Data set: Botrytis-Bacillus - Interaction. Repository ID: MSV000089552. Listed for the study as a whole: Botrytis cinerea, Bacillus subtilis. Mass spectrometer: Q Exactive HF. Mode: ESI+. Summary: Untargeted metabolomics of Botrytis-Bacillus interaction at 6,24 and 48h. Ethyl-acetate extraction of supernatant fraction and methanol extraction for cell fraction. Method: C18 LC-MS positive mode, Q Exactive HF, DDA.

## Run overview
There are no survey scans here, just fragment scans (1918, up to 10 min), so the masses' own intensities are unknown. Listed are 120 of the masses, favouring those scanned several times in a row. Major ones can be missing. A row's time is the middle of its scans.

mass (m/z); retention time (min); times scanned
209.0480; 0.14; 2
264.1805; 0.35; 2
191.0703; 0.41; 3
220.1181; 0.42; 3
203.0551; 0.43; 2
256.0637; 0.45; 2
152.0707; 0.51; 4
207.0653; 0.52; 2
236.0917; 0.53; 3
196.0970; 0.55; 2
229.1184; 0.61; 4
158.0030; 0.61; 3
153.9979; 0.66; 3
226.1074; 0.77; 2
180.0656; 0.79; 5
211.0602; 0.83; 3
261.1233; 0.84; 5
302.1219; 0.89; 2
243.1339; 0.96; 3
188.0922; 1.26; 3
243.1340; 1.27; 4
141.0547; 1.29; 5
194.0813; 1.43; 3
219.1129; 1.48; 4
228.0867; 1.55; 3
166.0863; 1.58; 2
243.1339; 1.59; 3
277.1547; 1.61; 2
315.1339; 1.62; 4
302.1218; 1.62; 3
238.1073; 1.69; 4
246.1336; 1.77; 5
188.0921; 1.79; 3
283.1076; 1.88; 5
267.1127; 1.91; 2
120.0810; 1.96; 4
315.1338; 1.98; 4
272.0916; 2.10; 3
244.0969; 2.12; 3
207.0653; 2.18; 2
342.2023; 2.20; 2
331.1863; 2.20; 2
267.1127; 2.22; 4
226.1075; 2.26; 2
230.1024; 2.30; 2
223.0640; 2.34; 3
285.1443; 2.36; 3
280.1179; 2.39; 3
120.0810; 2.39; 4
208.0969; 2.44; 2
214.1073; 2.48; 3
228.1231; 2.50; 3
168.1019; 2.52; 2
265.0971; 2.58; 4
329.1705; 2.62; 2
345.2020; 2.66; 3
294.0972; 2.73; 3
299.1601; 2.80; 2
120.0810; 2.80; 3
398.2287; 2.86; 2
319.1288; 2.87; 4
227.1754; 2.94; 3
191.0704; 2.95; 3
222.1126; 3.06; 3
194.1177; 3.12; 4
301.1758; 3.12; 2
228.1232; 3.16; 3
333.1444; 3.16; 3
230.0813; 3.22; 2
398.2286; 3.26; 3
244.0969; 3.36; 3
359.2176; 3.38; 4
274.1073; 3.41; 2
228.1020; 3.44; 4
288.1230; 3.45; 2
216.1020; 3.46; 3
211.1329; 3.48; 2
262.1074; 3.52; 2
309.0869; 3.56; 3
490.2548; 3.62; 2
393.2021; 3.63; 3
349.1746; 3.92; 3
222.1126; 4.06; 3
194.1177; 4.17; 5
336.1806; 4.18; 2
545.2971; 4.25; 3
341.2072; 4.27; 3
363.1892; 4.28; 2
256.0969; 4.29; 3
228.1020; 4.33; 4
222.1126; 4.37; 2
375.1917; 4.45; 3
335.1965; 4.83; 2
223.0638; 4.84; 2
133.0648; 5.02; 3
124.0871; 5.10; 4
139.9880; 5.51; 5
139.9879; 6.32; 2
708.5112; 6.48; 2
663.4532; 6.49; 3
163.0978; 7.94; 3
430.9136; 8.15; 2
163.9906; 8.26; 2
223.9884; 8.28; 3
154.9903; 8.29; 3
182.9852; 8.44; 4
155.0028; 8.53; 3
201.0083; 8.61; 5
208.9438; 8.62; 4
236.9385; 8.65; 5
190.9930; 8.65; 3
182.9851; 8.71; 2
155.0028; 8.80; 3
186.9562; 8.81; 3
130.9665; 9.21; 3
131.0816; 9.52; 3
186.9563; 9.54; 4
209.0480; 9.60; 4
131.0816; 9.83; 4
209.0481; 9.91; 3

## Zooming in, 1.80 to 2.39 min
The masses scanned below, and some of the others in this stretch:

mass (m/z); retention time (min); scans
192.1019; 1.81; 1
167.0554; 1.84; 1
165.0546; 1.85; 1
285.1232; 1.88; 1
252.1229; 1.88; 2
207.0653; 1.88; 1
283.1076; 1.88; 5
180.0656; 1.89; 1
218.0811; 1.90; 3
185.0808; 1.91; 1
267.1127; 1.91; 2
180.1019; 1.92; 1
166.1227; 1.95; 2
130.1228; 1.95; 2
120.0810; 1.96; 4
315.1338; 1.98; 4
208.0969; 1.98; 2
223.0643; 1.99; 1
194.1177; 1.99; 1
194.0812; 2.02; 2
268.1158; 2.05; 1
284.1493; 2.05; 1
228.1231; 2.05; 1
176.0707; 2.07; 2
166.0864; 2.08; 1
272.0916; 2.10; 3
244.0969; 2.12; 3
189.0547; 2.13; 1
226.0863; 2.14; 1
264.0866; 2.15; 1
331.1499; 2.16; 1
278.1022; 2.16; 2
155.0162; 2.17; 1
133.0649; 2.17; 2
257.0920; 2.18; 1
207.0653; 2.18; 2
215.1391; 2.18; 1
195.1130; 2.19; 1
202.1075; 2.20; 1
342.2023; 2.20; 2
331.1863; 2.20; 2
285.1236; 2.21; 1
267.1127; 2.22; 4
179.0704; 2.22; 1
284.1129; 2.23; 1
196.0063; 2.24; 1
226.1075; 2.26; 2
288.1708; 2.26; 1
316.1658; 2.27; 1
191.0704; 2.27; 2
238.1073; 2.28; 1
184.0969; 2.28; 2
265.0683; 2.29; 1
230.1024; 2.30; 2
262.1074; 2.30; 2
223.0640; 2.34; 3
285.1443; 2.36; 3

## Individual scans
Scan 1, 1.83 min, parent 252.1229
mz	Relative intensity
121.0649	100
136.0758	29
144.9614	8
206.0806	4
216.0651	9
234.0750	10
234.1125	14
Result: Ion C13H18NO4+, likely [M+H]+ of C13H17NO4; structure open. Estimated probability 0.96.
Fragment ions:
- m/z 121.0649 C8H9O+
- m/z 136.0758 C8H10NO+
- m/z 206.0806 C11H12NO3+
- m/z 234.1125 C13H16NO3+
Ranked candidates for C13H17NO4 [M+H]+:
- 5-[2-(4-hydroxyphenyl)ethylamino]-5-oxopentanoic acid, O=C(O)CCCC(=O)NCCc1ccc(O)cc1 (in silico) 0.20
- none of these 0.80

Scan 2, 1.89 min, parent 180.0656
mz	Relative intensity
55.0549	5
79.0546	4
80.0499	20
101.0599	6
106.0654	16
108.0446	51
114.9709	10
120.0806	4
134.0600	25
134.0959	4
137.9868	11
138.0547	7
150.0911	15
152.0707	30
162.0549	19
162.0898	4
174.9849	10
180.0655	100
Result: Composition C9H10NO3+; not identified further. Estimated probability 1.00.
Fragment ions:
- m/z 55.0549 C4H7+
- m/z 79.0546 C6H7+
- m/z 80.0499 C5H6N+
- m/z 106.0654 C7H8N+
- m/z 108.0446 C6H6NO+
- m/z 134.0600 C8H8NO+
- m/z 138.0547 C7H8NO2+
- m/z 152.0707 C8H10NO2+
- m/z 162.0549 C9H8NO2+
- m/z 180.0655 C9H10NO3+ (precursor)
Ranked candidates:
- alapyridaine, CC(C(=O)[O-])[n+]1cc(O)ccc1CO as [M+H-H2O]+ 0.04
- 2-[2-formyl-5-(hydroxymethyl)pyrrol-1-yl]propanoic acid, CC(C(=O)O)n1c(C=O)ccc1CO as [M+H-H2O]+ (in silico) 0.04
- CC1C(=O)OCc2ccc(C=O)n21 as [M+H]+ 0.03
- none of these 0.89

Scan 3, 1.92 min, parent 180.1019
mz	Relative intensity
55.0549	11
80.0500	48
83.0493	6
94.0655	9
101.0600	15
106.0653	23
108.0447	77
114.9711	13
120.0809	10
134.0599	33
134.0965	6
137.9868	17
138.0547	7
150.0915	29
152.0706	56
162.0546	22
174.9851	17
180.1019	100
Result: Composition C10H14NO2+; not identified further. Estimated probability 0.99.
Fragment ions:
- m/z 55.0549 C4H7+
- m/z 80.0500 C5H6N+
- m/z 83.0493 C5H7O+
- m/z 94.0655 C6H8N+
- m/z 101.0600 C5H9O2+
- m/z 106.0653 C7H8N+
- m/z 108.0447 C6H6NO+
- m/z 120.0809 C8H10N+
- m/z 134.0599 C8H8NO+
- m/z 134.0965 C9H12N+
- m/z 138.0547 C7H8NO2+
- m/z 150.0915 C9H12NO+
- m/z 152.0706 C8H10NO2+
- m/z 180.1019 C10H14NO2+ (precursor)

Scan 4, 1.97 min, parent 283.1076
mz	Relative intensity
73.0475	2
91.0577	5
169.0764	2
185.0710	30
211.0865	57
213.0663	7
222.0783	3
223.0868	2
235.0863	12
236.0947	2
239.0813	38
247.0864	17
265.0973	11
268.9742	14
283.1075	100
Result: Composition C16H15N2O3+; not identified further. Estimated probability 1.00.
Fragment ions:
- m/z 169.0764 C11H9N2+
- m/z 185.0710 C11H9N2O+
- m/z 211.0865 C13H11N2O+
- m/z 213.0663 C12H9N2O2+
- m/z 223.0868 C14H11N2O+
- m/z 235.0863 C15H11N2O+
- m/z 239.0813 C14H11N2O2+
- m/z 247.0864 C16H11N2O+
- m/z 265.0973 C16H13N2O2+
- m/z 283.1075 C16H15N2O3+ (precursor)

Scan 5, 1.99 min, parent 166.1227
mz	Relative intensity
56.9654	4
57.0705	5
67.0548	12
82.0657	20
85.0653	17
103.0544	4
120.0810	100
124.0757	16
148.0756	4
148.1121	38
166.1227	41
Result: Composition C10H16NO+; not identified further. Estimated probability 1.00.
Fragment ions:
- m/z 57.0705 C4H9+
- m/z 67.0548 C5H7+
- m/z 82.0657 C5H8N+
- m/z 85.0653 C5H9O+
- m/z 103.0544 C8H7+
- m/z 120.0810 C8H10N+
- m/z 124.0757 C7H10NO+
- m/z 148.1121 C10H14N+
- m/z 166.1227 C10H16NO+ (precursor)

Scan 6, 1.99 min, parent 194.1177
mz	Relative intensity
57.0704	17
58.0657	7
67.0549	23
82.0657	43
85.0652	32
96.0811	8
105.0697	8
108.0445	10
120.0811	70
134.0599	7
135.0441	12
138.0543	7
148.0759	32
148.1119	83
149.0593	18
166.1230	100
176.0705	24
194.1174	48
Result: Composition C11H16NO2+; not identified further. Estimated probability 0.99.
Fragment ions:
- m/z 57.0704 C4H9+
- m/z 58.0657 C3H8N+
- m/z 67.0549 C5H7+
- m/z 82.0657 C5H8N+
- m/z 85.0652 C5H9O+
- m/z 96.0811 C6H10N+
- m/z 105.0697 C8H9+
- m/z 108.0445 C6H6NO+
- m/z 120.0811 C8H10N+
- m/z 134.0599 C8H8NO+
- m/z 135.0441 C8H7O2+
- m/z 138.0543 C7H8NO2+
- m/z 148.0759 C9H10NO+
- m/z 148.1119 C10H14N+
- m/z 149.0593 C9H9O2+
- m/z 166.1230 C10H16NO+
- m/z 194.1174 C11H16NO2+ (precursor)

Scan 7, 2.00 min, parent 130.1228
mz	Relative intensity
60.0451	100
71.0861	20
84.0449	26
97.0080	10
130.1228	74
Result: Ion C7H16NO+, likely [M+H]+ of C7H15NO; structure open. Estimated probability 0.96.
Fragment ions:
- m/z 60.0451 C2H6NO+
- m/z 71.0861 C5H11+
- m/z 130.1228 C7H16NO+ (precursor)
Ranked candidates for C7H15NO [M+H]+:
- N-(2-methylbutyl)acetamide, CCC(C)CNC(C)=O 0.11
- N-pentylacetamide, CCCCCNC(C)=O 0.09
- N-(3-Methylbutyl)acetamide, CC(=O)NCCC(C)C 0.07
- none of these 0.73

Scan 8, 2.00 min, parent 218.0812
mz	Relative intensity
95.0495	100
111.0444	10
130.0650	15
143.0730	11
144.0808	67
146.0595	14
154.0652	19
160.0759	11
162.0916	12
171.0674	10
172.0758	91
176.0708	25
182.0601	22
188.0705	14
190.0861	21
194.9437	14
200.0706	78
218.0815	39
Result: Composition C12H12NO3+; not identified further. Estimated probability 0.99.
Fragment ions:
- m/z 95.0495 C6H7O+
- m/z 111.0444 C6H7O2+
- m/z 130.0650 C9H8N+
- m/z 143.0730 C10H9N+•
- m/z 144.0808 C10H10N+
- m/z 146.0595 C9H8NO+
- m/z 154.0652 C11H8N+
- m/z 160.0759 C10H10NO+
- m/z 162.0916 C10H12NO+
- m/z 171.0674 C11H9NO+•
- m/z 172.0758 C11H10NO+
- m/z 176.0708 C10H10NO2+
- m/z 182.0601 C12H8NO+
- m/z 188.0705 C11H10NO2+
- m/z 190.0861 C11H12NO2+
- m/z 200.0706 C12H10NO2+
- m/z 218.0815 C12H12NO3+ (precursor)

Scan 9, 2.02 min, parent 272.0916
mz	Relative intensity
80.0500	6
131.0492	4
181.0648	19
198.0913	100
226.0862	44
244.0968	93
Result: Composition C15H14NO4+; not identified further. Estimated probability 0.99.
Fragment ions:
- m/z 80.0500 C5H6N+
- m/z 131.0492 C9H7O+
- m/z 181.0648 C13H9O+
- m/z 198.0913 C13H12NO+
- m/z 226.0862 C14H12NO2+
- m/z 244.0968 C14H14NO3+
Ranked candidates for C15H13NO4 [M+H]+:
- O=Cc1ccc2n1C(Cc1ccc(O)cc1)C(=O)OC2 0.10
- none of these 0.90

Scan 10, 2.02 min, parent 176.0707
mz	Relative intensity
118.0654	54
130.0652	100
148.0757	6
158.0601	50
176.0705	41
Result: Composition C10H10NO2+; not identified further. May be an in-source fragment. Estimated probability 1.00.
Fragment ions:
- m/z 118.0654 C8H8N+
- m/z 130.0652 C9H8N+
- m/z 148.0757 C9H10NO+
- m/z 158.0601 C10H8NO+
- m/z 176.0705 C10H10NO2+ (precursor)

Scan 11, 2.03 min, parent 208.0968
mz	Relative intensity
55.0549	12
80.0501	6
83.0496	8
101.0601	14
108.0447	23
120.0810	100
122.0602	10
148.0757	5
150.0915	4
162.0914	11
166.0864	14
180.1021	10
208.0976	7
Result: Ion C11H14NO3+, likely [M+H]+ of C11H13NO3; structure open. Estimated probability 0.80. Class: Carboxylic acids and derivatives.
Fragment ions:
- m/z 55.0549 C4H7+
- m/z 80.0501 C5H6N+
- m/z 83.0496 C5H7O+
- m/z 101.0601 C5H9O2+
- m/z 108.0447 C6H6NO+
- m/z 120.0810 C8H10N+
- m/z 122.0602 C7H8NO+
- m/z 148.0757 C9H10NO+
- m/z 150.0915 C9H12NO+
- m/z 162.0914 C10H12NO+
- m/z 166.0864 C9H12NO2+
- m/z 180.1021 C10H14NO2+
- m/z 208.0976 C11H14NO3+ (precursor)
Ranked candidates for C11H13NO3 [M+H]+:
- N-acetylphenylalanine, CC(=O)NC(Cc1ccccc1)C(=O)O 0.36
- none of these 0.64

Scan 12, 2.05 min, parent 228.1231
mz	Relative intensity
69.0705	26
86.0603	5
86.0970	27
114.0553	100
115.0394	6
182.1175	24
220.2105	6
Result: Composition C11H18NO4+; not identified further. Estimated probability 1.00.
Fragment ions:
- m/z 69.0705 C5H9+
- m/z 86.0603 C4H8NO+
- m/z 86.0970 C5H12N+
- m/z 114.0553 C5H8NO2+
- m/z 115.0394 C5H7O3+
- m/z 182.1175 C10H16NO2+
Ranked candidates:
- CCC(C)C(C(=O)O)N1C(=O)CC(C)C1=O as [M+H]+ 0.06
- CCC(C)C(NC(=O)C(C)CC(=O)O)C(=O)O as [M+H-H2O]+ (in silico) 0.04
- none of these 0.90

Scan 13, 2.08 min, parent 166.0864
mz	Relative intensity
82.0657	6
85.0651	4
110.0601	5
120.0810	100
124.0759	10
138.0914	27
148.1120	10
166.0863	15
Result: Composition C9H12NO2+; not identified further. Estimated probability 1.00.
Fragment ions:
- m/z 82.0657 C5H8N+
- m/z 85.0651 C5H9O+
- m/z 110.0601 C6H8NO+
- m/z 120.0810 C8H10N+
- m/z 124.0759 C7H10NO+
- m/z 138.0914 C8H12NO+
- m/z 166.0863 C9H12NO2+ (precursor)

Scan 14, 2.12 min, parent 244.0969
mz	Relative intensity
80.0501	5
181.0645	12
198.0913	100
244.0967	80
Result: Composition C14H14NO3+; not identified further. Estimated probability 1.00.
Fragment ions:
- m/z 80.0501 C5H6N+
- m/z 181.0645 C13H9O+
- m/z 198.0913 C13H12NO+
- m/z 244.0967 C14H14NO3+ (precursor)

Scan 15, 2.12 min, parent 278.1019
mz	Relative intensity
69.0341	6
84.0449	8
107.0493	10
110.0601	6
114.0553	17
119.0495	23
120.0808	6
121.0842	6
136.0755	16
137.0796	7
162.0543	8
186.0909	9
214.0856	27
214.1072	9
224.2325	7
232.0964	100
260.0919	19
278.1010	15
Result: Composition C14H16NO5+; not identified further. Estimated probability 1.00.
Fragment ions:
- m/z 69.0341 C4H5O+
- m/z 84.0449 C4H6NO+
- m/z 107.0493 C7H7O+
- m/z 110.0601 C6H8NO+
- m/z 114.0553 C5H8NO2+
- m/z 119.0495 C8H7O+
- m/z 120.0808 C8H10N+
- m/z 136.0755 C8H10NO+
- m/z 162.0543 C9H8NO2+
- m/z 186.0909 C12H12NO+
- m/z 214.0856 C13H12NO2+
- m/z 232.0964 C13H14NO3+
- m/z 260.0919 C14H14NO4+
- m/z 278.1010 C14H16NO5+ (precursor)
Ranked candidates for C14H15NO5 [M+H]+:
- CC1CC(=O)N(C(Cc2ccc(O)cc2)C(=O)O)C1=O 0.32
- O=C(O)C(Cc1ccc(O)cc1)N1C(=O)CCCC1=O 0.06
- none of these 0.62

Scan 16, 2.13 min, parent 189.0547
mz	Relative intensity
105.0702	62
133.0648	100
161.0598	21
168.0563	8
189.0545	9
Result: Composition C11H9O3+; not identified further. Estimated probability 1.00.
Fragment ions:
- m/z 105.0702 C8H9+
- m/z 133.0648 C9H9O+
- m/z 161.0598 C10H9O2+
- m/z 189.0545 C11H9O3+ (precursor)

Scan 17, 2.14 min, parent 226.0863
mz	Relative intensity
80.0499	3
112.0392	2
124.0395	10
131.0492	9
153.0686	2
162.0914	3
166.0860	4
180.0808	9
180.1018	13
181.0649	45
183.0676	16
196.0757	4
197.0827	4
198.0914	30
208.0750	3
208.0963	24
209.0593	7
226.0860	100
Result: Composition C14H12NO2+; not identified further. Estimated probability 1.00.
Fragment ions:
- m/z 80.0499 C5H6N+
- m/z 112.0392 C5H6NO2+
- m/z 124.0395 C6H6NO2+
- m/z 131.0492 C9H7O+
- m/z 180.0808 C13H10N+
- m/z 181.0649 C13H9O+
- m/z 183.0676 C12H9NO+•
- m/z 196.0757 C13H10NO+
- m/z 198.0914 C13H12NO+
- m/z 209.0593 C14H9O2+
- m/z 226.0860 C14H12NO2+ (precursor)

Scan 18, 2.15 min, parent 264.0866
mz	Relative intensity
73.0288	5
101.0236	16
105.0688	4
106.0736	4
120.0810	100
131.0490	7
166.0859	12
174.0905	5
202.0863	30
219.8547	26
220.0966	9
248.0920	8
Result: Ion C13H14NO5+, likely [M+H]+ of C13H13NO5; structure open. Estimated probability 0.73.
Fragment ions:
- m/z 73.0288 C3H5O2+
- m/z 101.0236 C4H5O3+
- m/z 120.0810 C8H10N+
- m/z 131.0490 C9H7O+
- m/z 166.0859 C9H12NO2+
- m/z 202.0863 C12H12NO2+
- m/z 220.0966 C12H14NO3+
Ranked candidates for C13H13NO5 [M+H]+:
- O=C(O)C=CC(=O)NC(Cc1ccccc1)C(=O)O 0.14
- none of these 0.86

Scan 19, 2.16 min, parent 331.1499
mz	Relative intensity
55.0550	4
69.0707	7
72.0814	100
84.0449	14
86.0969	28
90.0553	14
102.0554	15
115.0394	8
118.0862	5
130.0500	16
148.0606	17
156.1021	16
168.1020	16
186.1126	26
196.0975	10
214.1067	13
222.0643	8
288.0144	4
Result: Ion C14H23N2O7+, likely [M+H]+ of C14H22N2O7; structure open. Estimated probability 0.99.
Fragment ions:
- m/z 55.0550 C4H7+
- m/z 69.0707 C5H9+
- m/z 72.0814 C4H10N+
- m/z 84.0449 C4H6NO+
- m/z 86.0969 C5H12N+
- m/z 90.0553 C3H8NO2+
- m/z 102.0554 C4H8NO2+
- m/z 115.0394 C5H7O3+
- m/z 118.0862 C5H12NO2+
- m/z 130.0500 C5H8NO3+
- m/z 148.0606 C5H10NO4+
- m/z 156.1021 C8H14NO2+
- m/z 168.1020 C9H14NO2+
- m/z 186.1126 C9H16NO3+
- m/z 196.0975 C10H14NO3+

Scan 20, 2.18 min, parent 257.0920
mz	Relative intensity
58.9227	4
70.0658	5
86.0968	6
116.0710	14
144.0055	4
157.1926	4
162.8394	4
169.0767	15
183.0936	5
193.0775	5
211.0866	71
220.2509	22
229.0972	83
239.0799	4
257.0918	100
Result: Ion C14H13N2O3+, likely [M+H]+ of C14H12N2O3; structure open. Estimated probability 0.95.
Fragment ions:
- m/z 70.0658 C4H8N+
- m/z 169.0767 C11H9N2+
- m/z 211.0866 C13H11N2O+
- m/z 229.0972 C13H13N2O2+
- m/z 257.0918 C14H13N2O3+ (precursor)

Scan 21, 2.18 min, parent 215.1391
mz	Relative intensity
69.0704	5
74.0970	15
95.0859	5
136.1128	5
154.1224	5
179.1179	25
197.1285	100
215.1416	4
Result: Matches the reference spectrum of Dethiobiotin. Formula C10H18N2O3, ion [M+H]+, structure CC1NC(=O)NC1CCCCCC(=O)O. A positional isomer or stereoisomer could give the same spectrum.
Fragment ions:
- m/z 69.0704 C5H9+
- m/z 95.0859 C7H11+
- m/z 136.1128 C9H14N+
- m/z 154.1224 C9H16NO+
- m/z 179.1179 C10H15N2O+
- m/z 197.1285 C10H17N2O2+
- m/z 215.1416 C10H19N2O3+ (precursor)

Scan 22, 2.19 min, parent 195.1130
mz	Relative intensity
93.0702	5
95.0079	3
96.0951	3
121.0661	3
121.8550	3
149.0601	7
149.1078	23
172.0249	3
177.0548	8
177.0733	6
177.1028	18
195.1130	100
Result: Composition C10H15N2O2+; not identified further. Estimated probability 1.00.
Fragment ions:
- m/z 93.0702 C7H9+
- m/z 149.0601 C9H9O2+
- m/z 149.1078 C9H13N2+
- m/z 177.1028 C10H13N2O+
- m/z 195.1130 C10H15N2O2+ (precursor)
Ranked candidates for C10H14N2O2 [M+H]+:
- 3-ethyl-4-(1H-imidazol-5-ylmethyl)oxolan-2-one, CCC1C(=O)OCC1Cc1cnc[nH]1 0.10
- none of these 0.90

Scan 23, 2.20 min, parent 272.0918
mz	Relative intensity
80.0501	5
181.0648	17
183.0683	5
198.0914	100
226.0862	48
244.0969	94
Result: Composition C15H14NO4+; not identified further. Estimated probability 0.99. Class: Carboxylic acids and derivatives.
Fragment ions:
- m/z 80.0501 C5H6N+
- m/z 181.0648 C13H9O+
- m/z 198.0914 C13H12NO+
- m/z 226.0862 C14H12NO2+
- m/z 244.0969 C14H14NO3+
Ranked candidates for C15H13NO4 [M+H]+:
- O=Cc1ccc2n1C(Cc1ccc(O)cc1)C(=O)OC2 0.10
- none of these 0.90

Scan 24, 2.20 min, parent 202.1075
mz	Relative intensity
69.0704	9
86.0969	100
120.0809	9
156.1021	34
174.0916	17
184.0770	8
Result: Composition C9H16NO4+; not identified further. Estimated probability 0.99.
Fragment ions:
- m/z 69.0704 C5H9+
- m/z 86.0969 C5H12N+
- m/z 120.0809 C8H10N+
- m/z 156.1021 C8H14NO2+

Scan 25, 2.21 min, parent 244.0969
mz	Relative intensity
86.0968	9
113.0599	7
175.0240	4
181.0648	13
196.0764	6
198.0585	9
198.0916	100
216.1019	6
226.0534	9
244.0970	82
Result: Composition C14H14NO3+; not identified further. Estimated probability 1.00.
Fragment ions:
- m/z 113.0599 C6H9O2+
- m/z 181.0648 C13H9O+
- m/z 196.0764 C13H10NO+
- m/z 198.0916 C13H12NO+
- m/z 216.1019 C13H14NO2+
- m/z 244.0970 C14H14NO3+ (precursor)

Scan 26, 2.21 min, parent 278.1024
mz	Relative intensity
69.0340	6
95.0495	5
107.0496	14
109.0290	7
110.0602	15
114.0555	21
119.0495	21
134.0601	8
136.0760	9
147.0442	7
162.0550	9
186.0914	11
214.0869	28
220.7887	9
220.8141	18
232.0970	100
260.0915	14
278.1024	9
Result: Composition C14H16NO5+; not identified further. Estimated probability 1.00.
Fragment ions:
- m/z 69.0340 C4H5O+
- m/z 95.0495 C6H7O+
- m/z 107.0496 C7H7O+
- m/z 109.0290 C6H5O2+
- m/z 110.0602 C6H8NO+
- m/z 114.0555 C5H8NO2+
- m/z 119.0495 C8H7O+
- m/z 134.0601 C8H8NO+
- m/z 136.0760 C8H10NO+
- m/z 147.0442 C9H7O2+
- m/z 162.0550 C9H8NO2+
- m/z 186.0914 C12H12NO+
- m/z 214.0869 C13H12NO2+
- m/z 232.0970 C13H14NO3+
- m/z 260.0915 C14H14NO4+
- m/z 278.1024 C14H16NO5+ (precursor)
Ranked candidates for C14H15NO5 [M+H]+:
- CC1CC(=O)N(C(Cc2ccc(O)cc2)C(=O)O)C1=O 0.32
- O=C(O)C(Cc1ccc(O)cc1)N1C(=O)CCCC1=O 0.06
- none of these 0.62

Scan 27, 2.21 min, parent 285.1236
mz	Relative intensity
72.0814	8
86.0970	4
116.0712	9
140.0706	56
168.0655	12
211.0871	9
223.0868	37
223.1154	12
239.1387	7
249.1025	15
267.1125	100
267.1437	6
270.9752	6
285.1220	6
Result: Composition C16H17N2O3+; not identified further. Another ion of the same compound would help confirm this. Estimated probability 0.93.
Fragment ions:
- m/z 72.0814 C4H10N+
- m/z 116.0712 C5H10NO2+
- m/z 140.0706 C7H10NO2+
- m/z 168.0655 C8H10NO3+
- m/z 211.0871 C13H11N2O+
- m/z 223.0868 C14H11N2O+
- m/z 249.1025 C16H13N2O+
- m/z 267.1125 C16H15N2O2+
- m/z 285.1220 C16H17N2O3+ (precursor)

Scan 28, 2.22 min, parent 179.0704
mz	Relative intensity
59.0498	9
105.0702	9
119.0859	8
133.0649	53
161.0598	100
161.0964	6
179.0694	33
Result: Ion C10H11O3+, likely [M+H]+ of C10H10O3; structure open. Estimated probability 0.91.
Fragment ions:
- m/z 59.0498 C3H7O+
- m/z 105.0702 C8H9+
- m/z 133.0649 C9H9O+
- m/z 161.0598 C10H9O2+
- m/z 179.0694 C10H11O3+ (precursor)

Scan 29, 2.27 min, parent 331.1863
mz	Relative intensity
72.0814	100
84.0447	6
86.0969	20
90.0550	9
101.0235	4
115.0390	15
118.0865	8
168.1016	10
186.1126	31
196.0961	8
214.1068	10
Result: Ion C15H27N2O6+, likely [M+H]+ of C15H26N2O6; structure open. Estimated probability 0.98. Class: Carboxylic acids and derivatives.
Fragment ions:
- m/z 72.0814 C4H10N+
- m/z 84.0447 C4H6NO+
- m/z 86.0969 C5H12N+
- m/z 90.0550 C3H8NO2+
- m/z 101.0235 C4H5O3+
- m/z 115.0390 C5H7O3+
- m/z 118.0865 C5H12NO2+
- m/z 168.1016 C9H14NO2+
- m/z 186.1126 C9H16NO3+
- m/z 214.1068 C10H16NO4+

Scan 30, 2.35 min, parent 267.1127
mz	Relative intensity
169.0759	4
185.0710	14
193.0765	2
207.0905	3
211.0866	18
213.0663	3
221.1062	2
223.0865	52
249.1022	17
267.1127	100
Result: Composition C16H15N2O2+; not identified further. Estimated probability 1.00.
Fragment ions:
- m/z 169.0759 C11H9N2+
- m/z 185.0710 C11H9N2O+
- m/z 193.0765 C13H9N2+
- m/z 211.0866 C13H11N2O+
- m/z 213.0663 C12H9N2O2+
- m/z 223.0865 C14H11N2O+
- m/z 249.1022 C16H13N2O+
- m/z 267.1127 C16H15N2O2+ (precursor)

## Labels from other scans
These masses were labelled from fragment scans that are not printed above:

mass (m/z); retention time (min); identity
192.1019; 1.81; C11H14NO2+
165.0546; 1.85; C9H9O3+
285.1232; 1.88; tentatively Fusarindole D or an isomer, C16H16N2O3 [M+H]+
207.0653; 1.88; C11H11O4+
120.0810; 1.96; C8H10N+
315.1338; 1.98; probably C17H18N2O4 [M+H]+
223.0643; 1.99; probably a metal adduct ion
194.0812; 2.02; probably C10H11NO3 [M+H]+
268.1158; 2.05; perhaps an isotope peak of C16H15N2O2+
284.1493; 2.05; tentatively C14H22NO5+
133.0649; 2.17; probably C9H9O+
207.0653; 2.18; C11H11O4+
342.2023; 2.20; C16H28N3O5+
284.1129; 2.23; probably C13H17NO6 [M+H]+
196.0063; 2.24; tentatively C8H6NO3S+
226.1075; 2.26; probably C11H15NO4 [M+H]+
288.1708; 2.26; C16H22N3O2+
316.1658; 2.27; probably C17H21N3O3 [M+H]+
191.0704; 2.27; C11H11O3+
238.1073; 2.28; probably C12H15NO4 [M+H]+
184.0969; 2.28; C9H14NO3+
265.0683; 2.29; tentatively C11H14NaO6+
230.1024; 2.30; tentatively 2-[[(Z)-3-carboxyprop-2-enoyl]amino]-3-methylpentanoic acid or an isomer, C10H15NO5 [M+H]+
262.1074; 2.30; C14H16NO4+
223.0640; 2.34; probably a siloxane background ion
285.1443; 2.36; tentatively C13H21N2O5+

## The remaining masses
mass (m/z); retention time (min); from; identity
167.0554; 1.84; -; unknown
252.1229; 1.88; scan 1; probably C13H17NO4 [M+H]+
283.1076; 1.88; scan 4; C16H15N2O3+
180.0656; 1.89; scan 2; C9H10NO3+
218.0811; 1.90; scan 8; C12H12NO3+
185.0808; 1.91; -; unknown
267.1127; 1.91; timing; probably [M+H-H2O]+ of the molecule that gives 285.1232 (tentatively Fusarindole D or an isomer)
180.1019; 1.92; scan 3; C10H14NO2+
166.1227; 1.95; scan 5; C10H16NO+
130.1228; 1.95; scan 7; probably C7H15NO [M+H]+
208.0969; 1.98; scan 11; probably C11H13NO3 [M+H]+
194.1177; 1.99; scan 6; C11H16NO2+
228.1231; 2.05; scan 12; C11H18NO4+
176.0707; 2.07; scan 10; C10H10NO2+
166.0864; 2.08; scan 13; C9H12NO2+
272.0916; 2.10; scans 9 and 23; C15H14NO4+
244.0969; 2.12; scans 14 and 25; C14H14NO3+
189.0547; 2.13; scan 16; C11H9O3+
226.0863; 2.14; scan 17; C14H12NO2+
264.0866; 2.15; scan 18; probably C13H13NO5 [M+H]+
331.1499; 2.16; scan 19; probably C14H22N2O7 [M+H]+
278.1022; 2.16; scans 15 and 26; C14H16NO5+
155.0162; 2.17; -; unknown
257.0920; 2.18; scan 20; probably C14H12N2O3 [M+H]+
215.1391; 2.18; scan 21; putatively Dethiobiotin, C10H18N2O3 [M+H]+
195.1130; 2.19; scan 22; C10H15N2O2+
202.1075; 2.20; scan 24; C9H16NO4+
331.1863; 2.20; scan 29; probably C15H26N2O6 [M+H]+
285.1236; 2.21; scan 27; probably C16H17N2O3+
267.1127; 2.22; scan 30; C16H15N2O2+
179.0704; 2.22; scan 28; probably C10H10O3 [M+H]+

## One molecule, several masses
- At 1.88 min, 2 masses probably come from one molecule, tentatively Fusarindole D or an isomer (C16H16N2O3): 285.1232 [M+H]+ and 267.1127 [M+H-H2O]+.